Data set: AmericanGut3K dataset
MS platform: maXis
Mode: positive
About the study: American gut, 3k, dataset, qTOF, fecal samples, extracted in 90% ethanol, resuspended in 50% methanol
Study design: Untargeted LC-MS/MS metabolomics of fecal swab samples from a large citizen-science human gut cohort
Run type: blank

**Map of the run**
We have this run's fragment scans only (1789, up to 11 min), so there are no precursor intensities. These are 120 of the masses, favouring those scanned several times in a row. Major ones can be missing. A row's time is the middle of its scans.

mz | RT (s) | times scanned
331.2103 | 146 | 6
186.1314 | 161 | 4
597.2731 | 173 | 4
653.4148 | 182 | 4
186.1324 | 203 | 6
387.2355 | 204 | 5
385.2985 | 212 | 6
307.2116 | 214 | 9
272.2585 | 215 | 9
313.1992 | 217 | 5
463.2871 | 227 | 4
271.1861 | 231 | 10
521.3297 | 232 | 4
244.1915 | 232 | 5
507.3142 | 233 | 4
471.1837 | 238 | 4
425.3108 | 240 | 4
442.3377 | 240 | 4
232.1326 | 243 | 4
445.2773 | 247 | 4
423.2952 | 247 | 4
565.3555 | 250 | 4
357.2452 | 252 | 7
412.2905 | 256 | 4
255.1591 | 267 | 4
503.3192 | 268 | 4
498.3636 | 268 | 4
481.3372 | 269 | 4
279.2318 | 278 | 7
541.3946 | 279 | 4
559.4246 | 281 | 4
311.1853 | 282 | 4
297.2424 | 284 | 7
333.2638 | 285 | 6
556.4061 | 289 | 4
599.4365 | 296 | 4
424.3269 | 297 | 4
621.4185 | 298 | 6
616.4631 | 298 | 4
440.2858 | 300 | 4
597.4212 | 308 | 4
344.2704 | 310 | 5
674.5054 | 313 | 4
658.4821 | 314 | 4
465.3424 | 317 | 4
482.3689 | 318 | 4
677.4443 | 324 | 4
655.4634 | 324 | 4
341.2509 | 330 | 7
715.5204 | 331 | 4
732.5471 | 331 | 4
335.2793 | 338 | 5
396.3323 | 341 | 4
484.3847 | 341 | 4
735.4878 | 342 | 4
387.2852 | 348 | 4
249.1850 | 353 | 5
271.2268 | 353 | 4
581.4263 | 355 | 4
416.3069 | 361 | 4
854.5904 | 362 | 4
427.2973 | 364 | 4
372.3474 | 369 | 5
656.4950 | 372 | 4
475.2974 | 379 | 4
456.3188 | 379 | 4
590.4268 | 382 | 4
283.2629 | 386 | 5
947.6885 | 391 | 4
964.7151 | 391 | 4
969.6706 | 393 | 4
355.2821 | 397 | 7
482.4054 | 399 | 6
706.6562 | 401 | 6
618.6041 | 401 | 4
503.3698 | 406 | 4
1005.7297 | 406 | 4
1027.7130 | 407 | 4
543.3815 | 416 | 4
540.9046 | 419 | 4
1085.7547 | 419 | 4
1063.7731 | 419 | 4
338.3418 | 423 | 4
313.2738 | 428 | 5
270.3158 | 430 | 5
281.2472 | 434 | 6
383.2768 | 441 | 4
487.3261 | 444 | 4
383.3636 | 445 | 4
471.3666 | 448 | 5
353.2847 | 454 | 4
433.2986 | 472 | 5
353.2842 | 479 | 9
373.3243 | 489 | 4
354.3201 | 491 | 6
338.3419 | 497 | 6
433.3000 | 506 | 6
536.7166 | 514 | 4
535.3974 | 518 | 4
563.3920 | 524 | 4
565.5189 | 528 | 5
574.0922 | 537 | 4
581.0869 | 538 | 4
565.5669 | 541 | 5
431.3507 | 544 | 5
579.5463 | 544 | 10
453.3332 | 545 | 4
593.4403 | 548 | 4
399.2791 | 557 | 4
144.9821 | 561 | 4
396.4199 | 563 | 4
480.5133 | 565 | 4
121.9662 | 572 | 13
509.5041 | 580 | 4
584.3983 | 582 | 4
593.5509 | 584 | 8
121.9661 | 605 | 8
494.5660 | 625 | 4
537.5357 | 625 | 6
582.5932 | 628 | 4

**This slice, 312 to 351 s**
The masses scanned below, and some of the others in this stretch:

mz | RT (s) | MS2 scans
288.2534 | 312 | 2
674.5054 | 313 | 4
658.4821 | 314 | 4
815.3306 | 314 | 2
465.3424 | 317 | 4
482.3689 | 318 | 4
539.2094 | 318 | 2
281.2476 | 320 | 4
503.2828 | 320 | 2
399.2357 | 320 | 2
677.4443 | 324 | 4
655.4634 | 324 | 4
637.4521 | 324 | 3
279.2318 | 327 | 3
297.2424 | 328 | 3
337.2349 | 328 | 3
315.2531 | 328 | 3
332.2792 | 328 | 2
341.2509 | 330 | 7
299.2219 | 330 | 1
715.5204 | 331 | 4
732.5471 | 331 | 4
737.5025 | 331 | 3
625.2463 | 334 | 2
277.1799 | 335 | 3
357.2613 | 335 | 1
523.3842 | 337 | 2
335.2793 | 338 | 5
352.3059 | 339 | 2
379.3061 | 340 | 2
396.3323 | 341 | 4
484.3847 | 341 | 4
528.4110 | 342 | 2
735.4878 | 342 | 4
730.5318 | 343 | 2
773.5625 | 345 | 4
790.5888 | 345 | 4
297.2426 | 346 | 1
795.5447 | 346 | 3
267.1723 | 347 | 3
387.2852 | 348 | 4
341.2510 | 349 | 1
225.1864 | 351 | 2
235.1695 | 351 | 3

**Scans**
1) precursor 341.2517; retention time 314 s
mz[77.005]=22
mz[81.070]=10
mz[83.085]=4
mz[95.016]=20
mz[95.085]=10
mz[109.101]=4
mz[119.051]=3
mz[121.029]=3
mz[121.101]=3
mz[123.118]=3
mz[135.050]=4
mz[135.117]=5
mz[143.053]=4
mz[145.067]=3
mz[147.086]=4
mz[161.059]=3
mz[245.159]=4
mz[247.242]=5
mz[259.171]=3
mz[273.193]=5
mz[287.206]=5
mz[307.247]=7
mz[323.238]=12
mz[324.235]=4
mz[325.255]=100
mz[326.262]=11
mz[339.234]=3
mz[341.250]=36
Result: Likely formula C20H36O2S ([M+H]+, ion C20H37O2S+).

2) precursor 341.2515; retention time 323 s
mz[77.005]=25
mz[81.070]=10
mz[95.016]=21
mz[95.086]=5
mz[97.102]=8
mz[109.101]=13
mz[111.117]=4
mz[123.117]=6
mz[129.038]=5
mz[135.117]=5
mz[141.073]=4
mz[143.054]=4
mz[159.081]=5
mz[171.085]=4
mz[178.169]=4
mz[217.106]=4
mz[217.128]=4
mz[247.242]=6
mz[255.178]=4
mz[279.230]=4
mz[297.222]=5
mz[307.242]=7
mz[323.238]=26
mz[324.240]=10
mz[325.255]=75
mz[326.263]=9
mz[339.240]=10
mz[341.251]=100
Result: Assigned product ions: 323.238 C20H35OS+, 77.005 C2H5OS+. Likely formula C20H36O2S ([M+H]+, ion C20H37O2S+).

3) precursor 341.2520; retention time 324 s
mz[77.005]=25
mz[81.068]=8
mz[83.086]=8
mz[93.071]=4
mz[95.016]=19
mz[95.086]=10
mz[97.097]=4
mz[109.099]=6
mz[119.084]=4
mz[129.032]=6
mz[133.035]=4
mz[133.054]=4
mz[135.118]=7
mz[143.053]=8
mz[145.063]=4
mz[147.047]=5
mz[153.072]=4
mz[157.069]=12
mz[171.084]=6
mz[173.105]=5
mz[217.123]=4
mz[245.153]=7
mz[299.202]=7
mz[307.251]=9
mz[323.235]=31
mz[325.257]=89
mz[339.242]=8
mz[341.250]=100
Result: Likely formula C20H36O2S ([M+H]+, ion C20H37O2S+).

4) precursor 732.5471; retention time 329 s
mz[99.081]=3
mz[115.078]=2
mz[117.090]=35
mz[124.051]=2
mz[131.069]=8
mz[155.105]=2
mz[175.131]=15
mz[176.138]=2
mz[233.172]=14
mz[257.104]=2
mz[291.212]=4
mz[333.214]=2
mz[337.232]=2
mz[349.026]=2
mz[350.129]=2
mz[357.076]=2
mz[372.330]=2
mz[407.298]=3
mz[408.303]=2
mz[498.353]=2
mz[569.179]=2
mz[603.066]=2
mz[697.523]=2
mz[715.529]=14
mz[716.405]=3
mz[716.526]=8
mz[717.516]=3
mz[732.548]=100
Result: [M+NH4]+ of C36H74O13, probably PPG (12), CC(O)COC(C)COC(C)COC(C)COC(C)COC(C)COC(C)COC(C)COC(C)COC(C)COC(C)COC(C)CO.

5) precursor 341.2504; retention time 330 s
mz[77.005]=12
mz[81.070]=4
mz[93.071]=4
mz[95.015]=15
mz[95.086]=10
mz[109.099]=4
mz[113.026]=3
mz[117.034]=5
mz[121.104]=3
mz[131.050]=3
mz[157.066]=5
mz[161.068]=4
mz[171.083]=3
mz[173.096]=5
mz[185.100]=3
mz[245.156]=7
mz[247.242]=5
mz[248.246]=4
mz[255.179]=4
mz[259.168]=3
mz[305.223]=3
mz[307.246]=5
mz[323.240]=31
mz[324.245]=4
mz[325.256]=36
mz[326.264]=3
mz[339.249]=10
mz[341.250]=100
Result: Fragments: 323.240 C20H35OS+, 247.242 C18H31+, 245.156 C13H25O2S+, 95.086 C7H11+, 95.015 C2H7O2S+, 77.005 C2H5OS+. Likely formula C20H36O2S ([M+H]+, ion C20H37O2S+).

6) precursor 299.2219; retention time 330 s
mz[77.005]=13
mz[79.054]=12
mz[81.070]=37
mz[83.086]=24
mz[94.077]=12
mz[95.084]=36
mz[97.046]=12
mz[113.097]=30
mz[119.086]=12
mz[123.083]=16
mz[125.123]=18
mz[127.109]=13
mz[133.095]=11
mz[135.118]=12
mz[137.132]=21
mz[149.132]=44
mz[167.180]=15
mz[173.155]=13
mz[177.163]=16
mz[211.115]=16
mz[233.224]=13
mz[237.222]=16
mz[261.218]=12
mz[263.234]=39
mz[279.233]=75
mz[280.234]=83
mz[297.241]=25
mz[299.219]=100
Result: Precursor loses C5H8O4 to 167.180. Fragments with one fitting formula: 167.180 C12H23+, 149.132 C11H17+, 137.132 C10H17+, 83.086 C6H11+, 81.070 C6H9+.

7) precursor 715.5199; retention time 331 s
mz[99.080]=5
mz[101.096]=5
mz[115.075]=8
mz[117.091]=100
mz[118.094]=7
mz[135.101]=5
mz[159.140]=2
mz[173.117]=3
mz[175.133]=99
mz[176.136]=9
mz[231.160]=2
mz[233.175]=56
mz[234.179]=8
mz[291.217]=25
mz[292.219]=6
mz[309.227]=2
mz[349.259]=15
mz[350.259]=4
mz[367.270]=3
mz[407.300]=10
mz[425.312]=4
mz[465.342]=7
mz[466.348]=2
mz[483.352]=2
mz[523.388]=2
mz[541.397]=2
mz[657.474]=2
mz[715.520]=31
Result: Comes out with scan 4, and the two masses fit one molecule, C36H74O13, as [M+NH4]+ there and [M+H]+ here. Fragment formulas: 407.300 C21H43O7+, 349.259 C18H37O6+, 291.217 C15H31O5+, 233.175 C12H25O4+, 175.133 C9H19O3+, 117.091 C6H13O2+. [M+H]+ of C36H74O13, probably PPG (12), CC(O)COC(C)COC(C)COC(C)COC(C)COC(C)COC(C)COC(C)COC(C)COC(C)COC(C)COC(C)CO. (p = 0.73).
Chance of each structure for C36H74O13 [M+H]+:
  PPG (12), CC(O)COC(C)COC(C)COC(C)COC(C)COC(C)COC(C)COC(C)COC(C)COC(C)COC(C)COC(C)CO, p=0.73
  none of these, p=0.27

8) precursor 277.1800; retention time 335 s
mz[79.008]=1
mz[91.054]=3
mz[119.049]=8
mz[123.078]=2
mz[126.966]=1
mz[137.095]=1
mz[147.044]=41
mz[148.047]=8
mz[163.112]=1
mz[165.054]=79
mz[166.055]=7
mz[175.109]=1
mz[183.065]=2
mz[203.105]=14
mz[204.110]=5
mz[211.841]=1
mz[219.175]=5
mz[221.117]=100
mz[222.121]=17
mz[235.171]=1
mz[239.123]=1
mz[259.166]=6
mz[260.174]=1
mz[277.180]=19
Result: Fragment formulas: 221.117 C13H17O3+, 203.105 C13H15O2+, 165.054 C9H9O3+, 147.044 C9H7O2+. The ion is C17H25O3+. (p = 1.00)

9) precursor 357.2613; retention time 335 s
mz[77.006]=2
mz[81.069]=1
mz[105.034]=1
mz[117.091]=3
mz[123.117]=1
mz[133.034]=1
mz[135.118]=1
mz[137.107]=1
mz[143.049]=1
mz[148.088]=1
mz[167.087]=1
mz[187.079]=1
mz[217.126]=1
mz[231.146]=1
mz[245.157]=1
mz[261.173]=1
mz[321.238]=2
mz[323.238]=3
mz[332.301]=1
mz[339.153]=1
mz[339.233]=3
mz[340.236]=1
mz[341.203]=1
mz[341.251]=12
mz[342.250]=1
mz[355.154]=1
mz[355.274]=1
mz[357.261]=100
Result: Precursor loses 2 H2O to 321.238. Fragments with one fitting formula: 137.107 C8H13N2+, 123.117 C9H15+.

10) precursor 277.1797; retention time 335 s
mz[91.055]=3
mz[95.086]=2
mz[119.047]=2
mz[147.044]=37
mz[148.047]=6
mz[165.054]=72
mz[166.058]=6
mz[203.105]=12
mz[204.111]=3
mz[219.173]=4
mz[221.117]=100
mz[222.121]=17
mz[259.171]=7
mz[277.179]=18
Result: The ion is C17H25O3+. (p = 1.00)

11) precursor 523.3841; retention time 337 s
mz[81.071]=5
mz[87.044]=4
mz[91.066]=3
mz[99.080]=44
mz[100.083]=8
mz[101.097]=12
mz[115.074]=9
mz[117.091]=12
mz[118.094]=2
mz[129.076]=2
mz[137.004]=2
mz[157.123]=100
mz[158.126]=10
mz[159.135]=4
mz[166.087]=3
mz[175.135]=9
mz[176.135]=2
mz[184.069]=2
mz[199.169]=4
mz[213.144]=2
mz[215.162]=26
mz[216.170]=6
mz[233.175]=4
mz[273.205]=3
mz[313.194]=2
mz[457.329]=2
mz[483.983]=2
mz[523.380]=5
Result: The ion is C27H55O9+. (p = 1.00)

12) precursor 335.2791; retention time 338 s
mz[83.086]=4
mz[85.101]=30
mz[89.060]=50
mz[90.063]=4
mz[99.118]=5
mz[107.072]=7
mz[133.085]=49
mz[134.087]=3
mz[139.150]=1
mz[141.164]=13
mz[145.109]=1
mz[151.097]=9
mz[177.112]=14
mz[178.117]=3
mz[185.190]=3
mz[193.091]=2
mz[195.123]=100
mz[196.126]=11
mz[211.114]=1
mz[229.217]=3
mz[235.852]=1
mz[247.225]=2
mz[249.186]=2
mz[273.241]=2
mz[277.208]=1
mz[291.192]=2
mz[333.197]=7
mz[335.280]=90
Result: Assigned ions: 195.123 C8H19O5+, 151.097 C6H15O4+, 141.164 C10H21+, 99.118 C7H15+, 85.101 C6H13+, 83.086 C6H11+. [M+H]+ of C18H38O5; a weak lead is 2-[2-[2-(2-decoxyethoxy)ethoxy]ethoxy]ethanol, CCCCCCCCCCOCCOCCOCCOCCO or something close to it. (p = 0.55)

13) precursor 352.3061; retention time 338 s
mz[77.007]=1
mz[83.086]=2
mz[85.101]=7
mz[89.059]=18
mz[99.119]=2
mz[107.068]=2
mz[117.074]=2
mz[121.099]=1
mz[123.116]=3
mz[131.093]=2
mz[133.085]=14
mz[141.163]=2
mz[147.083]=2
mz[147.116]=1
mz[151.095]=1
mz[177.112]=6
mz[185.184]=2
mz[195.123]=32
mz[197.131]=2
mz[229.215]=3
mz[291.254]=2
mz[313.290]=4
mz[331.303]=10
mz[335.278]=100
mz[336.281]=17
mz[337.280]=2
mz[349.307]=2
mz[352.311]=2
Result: Appears at about the same time as scan 12, and together they fit one molecule, C18H38O5, as [M+H]+ there and [M+NH4]+ here. So this ion is probably C18H42NO5+.
Chance of each structure for C18H38O5 [M+NH4]+:
  2-[2-[2-(2-decoxyethoxy)ethoxy]ethoxy]ethanol, CCCCCCCCCCOCCOCCOCCOCCO, p=0.49
  2-[2-[2-[2-(2-methylnonoxy)ethoxy]ethoxy]ethoxy]ethanol, CCCCCCCC(C)COCCOCCOCCOCCO, p=0.06
  2-[2-[2-[2-(8-methylnonoxy)ethoxy]ethoxy]ethoxy]ethanol, CC(C)CCCCCCCOCCOCCOCCOCCO, p=0.06
  2-[2-[2-[2-(2-propylheptoxy)ethoxy]ethoxy]ethoxy]ethanol, CCCCCC(CCC)COCCOCCOCCOCCO, p=0.04
  none of these, p=0.35

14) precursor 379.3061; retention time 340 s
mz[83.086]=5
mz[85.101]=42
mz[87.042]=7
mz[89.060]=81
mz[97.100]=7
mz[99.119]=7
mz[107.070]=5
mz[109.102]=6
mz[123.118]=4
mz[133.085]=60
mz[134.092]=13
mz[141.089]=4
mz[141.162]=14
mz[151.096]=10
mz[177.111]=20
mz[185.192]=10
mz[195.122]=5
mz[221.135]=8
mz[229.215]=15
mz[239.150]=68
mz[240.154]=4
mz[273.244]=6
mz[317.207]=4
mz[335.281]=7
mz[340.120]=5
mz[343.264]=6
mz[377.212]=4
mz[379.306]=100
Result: The ion is C20H43O6+. (p = 1.00)

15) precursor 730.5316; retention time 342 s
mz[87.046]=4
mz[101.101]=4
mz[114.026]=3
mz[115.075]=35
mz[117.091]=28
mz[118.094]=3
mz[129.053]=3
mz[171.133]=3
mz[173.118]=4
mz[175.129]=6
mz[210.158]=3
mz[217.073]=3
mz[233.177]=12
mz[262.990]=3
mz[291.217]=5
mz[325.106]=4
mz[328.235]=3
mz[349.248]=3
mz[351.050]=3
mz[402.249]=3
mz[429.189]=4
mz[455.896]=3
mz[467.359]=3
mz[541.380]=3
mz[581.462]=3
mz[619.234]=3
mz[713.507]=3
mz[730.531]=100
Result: Tentative composition C36H76NO13+. This spectrum alone may not be enough to confirm it. (p = 0.53)

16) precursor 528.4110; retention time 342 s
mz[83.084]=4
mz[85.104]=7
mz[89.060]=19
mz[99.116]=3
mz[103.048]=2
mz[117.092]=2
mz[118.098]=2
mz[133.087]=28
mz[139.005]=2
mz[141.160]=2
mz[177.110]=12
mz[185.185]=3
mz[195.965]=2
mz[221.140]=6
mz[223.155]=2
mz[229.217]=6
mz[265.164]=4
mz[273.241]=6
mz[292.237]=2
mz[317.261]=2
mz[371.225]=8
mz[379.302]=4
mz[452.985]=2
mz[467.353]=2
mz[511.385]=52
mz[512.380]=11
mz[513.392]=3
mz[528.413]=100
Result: Peaks explained: 512.380 C25H54NO9+, 511.385 C26H55O9+, 89.060 C4H9O2+. The ion is C26H58NO9+. (p = 0.95) Likely class: Organooxygen compounds.

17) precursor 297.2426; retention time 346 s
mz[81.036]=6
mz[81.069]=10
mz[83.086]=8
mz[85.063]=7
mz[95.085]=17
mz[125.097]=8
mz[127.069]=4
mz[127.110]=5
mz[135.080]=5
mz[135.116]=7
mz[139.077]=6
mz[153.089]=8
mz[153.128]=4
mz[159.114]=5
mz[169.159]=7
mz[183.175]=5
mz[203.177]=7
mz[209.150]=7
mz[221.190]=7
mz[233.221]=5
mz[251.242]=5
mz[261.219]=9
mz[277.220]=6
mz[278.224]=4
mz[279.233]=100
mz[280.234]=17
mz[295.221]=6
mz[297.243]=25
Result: Fragments: 279.233 C18H31O2+, 221.190 C15H25O+, 169.159 C11H21O+, 95.085 C7H11+, 83.086 C6H11+, 81.069 C6H9+. The ion is C18H33O3+. (p = 1.00)

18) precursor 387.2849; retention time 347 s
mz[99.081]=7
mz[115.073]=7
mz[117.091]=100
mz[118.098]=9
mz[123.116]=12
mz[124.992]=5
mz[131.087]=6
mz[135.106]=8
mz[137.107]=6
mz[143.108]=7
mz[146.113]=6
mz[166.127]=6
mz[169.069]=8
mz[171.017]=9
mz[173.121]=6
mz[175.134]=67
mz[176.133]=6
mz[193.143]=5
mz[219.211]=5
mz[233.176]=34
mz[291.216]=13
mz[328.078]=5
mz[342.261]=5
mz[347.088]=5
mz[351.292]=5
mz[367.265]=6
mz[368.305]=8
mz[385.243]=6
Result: Tentative composition C20H39N2O5+. A better scan would help confirm this. (p = 0.81)

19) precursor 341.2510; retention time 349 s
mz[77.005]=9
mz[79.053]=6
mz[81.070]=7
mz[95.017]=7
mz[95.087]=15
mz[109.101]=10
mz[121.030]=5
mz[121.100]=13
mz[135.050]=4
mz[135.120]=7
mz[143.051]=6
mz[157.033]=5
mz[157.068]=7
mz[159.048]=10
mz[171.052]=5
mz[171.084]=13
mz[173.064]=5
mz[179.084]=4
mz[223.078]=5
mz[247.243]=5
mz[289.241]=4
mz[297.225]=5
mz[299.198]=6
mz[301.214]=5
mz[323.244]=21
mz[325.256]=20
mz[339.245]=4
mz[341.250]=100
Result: Tentative composition C20H37O2S+. A better scan would help confirm this.

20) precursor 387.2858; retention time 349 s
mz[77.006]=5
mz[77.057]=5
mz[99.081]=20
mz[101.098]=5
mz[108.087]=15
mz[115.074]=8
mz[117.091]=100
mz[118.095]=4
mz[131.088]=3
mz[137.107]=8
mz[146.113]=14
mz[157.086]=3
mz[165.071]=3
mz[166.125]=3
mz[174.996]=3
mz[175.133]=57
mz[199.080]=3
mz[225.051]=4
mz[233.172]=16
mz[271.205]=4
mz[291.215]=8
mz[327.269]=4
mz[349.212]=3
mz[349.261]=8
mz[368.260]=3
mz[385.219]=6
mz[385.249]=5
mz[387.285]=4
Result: Tentative composition C20H39N2O5+. A better scan would help confirm this. (p = 0.81)

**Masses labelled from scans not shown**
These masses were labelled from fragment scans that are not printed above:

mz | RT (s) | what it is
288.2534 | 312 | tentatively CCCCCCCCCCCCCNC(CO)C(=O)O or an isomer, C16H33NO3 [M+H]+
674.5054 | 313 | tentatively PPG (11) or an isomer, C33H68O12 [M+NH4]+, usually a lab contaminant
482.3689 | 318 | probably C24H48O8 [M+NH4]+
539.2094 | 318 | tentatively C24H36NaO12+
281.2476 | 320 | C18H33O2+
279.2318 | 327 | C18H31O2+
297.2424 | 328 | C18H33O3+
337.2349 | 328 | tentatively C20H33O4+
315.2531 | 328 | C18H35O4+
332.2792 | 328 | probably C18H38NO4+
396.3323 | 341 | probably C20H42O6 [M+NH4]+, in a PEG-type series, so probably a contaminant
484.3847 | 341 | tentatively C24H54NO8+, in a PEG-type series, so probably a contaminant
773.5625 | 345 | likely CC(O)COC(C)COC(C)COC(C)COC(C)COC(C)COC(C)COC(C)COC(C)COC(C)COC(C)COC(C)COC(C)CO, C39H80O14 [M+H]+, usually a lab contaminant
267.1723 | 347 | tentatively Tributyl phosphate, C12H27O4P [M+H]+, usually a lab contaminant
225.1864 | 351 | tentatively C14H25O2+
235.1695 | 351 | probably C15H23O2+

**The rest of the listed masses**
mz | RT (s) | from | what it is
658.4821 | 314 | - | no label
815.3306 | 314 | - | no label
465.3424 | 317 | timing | probably [M+H]+ of the molecule that gives 482.3689 (C24H48O8)
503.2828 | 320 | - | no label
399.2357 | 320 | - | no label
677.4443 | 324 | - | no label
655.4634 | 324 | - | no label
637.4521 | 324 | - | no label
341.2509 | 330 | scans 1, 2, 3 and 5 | probably C20H36O2S [M+H]+
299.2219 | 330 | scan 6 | no label
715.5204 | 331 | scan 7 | likely PPG (12), C36H74O13 [M+H]+, usually a lab contaminant
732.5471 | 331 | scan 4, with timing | probably [M+NH4]+ of the molecule that gives 715.5204 (likely PPG (12)), usually a lab contaminant
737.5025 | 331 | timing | probably [M+Na]+ of the molecule that gives 715.5204 (likely PPG (12)), usually a lab contaminant
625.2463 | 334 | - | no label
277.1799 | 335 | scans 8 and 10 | C17H25O3+
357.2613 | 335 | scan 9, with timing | probably [M+Na]+ of the molecule that gives 335.2793 (C18H38O5), usually a lab contaminant
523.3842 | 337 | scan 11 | C27H55O9+
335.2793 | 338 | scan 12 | tentatively 2-[2-[2-(2-decoxyethoxy)ethoxy]ethoxy]ethanol or an isomer, C18H38O5 [M+H]+, usually a lab contaminant
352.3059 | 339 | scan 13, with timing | probably [M+NH4]+ of the molecule that gives 335.2793 (C18H38O5), usually a lab contaminant
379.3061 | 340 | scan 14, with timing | probably [M+H]+ of the molecule that gives 396.3323 (C20H42O6), in a PEG-type series, so probably a contaminant
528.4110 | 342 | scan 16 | C26H58NO9+, in a PEG-type series, so probably a contaminant
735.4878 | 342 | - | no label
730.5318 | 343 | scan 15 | tentatively C36H76NO13+
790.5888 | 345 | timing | probably [M+NH4]+ of the molecule that gives 773.5625 (C39H80O14), usually a lab contaminant
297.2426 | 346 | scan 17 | C18H33O3+
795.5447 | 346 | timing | probably [M+Na]+ of the molecule that gives 773.5625 (C39H80O14), usually a lab contaminant
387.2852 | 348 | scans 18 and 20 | tentatively C20H39N2O5+
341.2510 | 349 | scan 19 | tentatively C20H37O2S+

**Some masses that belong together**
- At 318 s, 2 masses probably come from one molecule, C24H48O8: 482.3689 [M+NH4]+ and 465.3424 [M+H]+.
- At 331 s, 3 masses probably come from one molecule, likely PPG (12) (C36H74O13), usually a lab contaminant: 715.5204 [M+H]+, 737.5025 [M+Na]+ and 732.5471 [M+NH4]+.
- At 338 s, 3 masses probably come from one molecule, tentatively 2-[2-[2-(2-decoxyethoxy)ethoxy]ethoxy]ethanol or an isomer (C18H38O5), usually a lab contaminant: 335.2793 [M+H]+, 357.2613 [M+Na]+ and 352.3059 [M+NH4]+.
- At 341 s, 2 masses probably come from one molecule, C20H42O6, in a PEG-type series, so probably a contaminant: 396.3323 [M+NH4]+ and 379.3061 [M+H]+.
- At 345 s, 3 masses probably come from one molecule, likely CC(O)COC(C)COC(C)COC(C)COC(C)COC(C)COC(C)COC(C)COC(C)COC(C)COC(C)COC(C)COC(C)CO (C39H80O14), usually a lab contaminant: 773.5625 [M+H]+, 795.5447 [M+Na]+ and 790.5888 [M+NH4]+.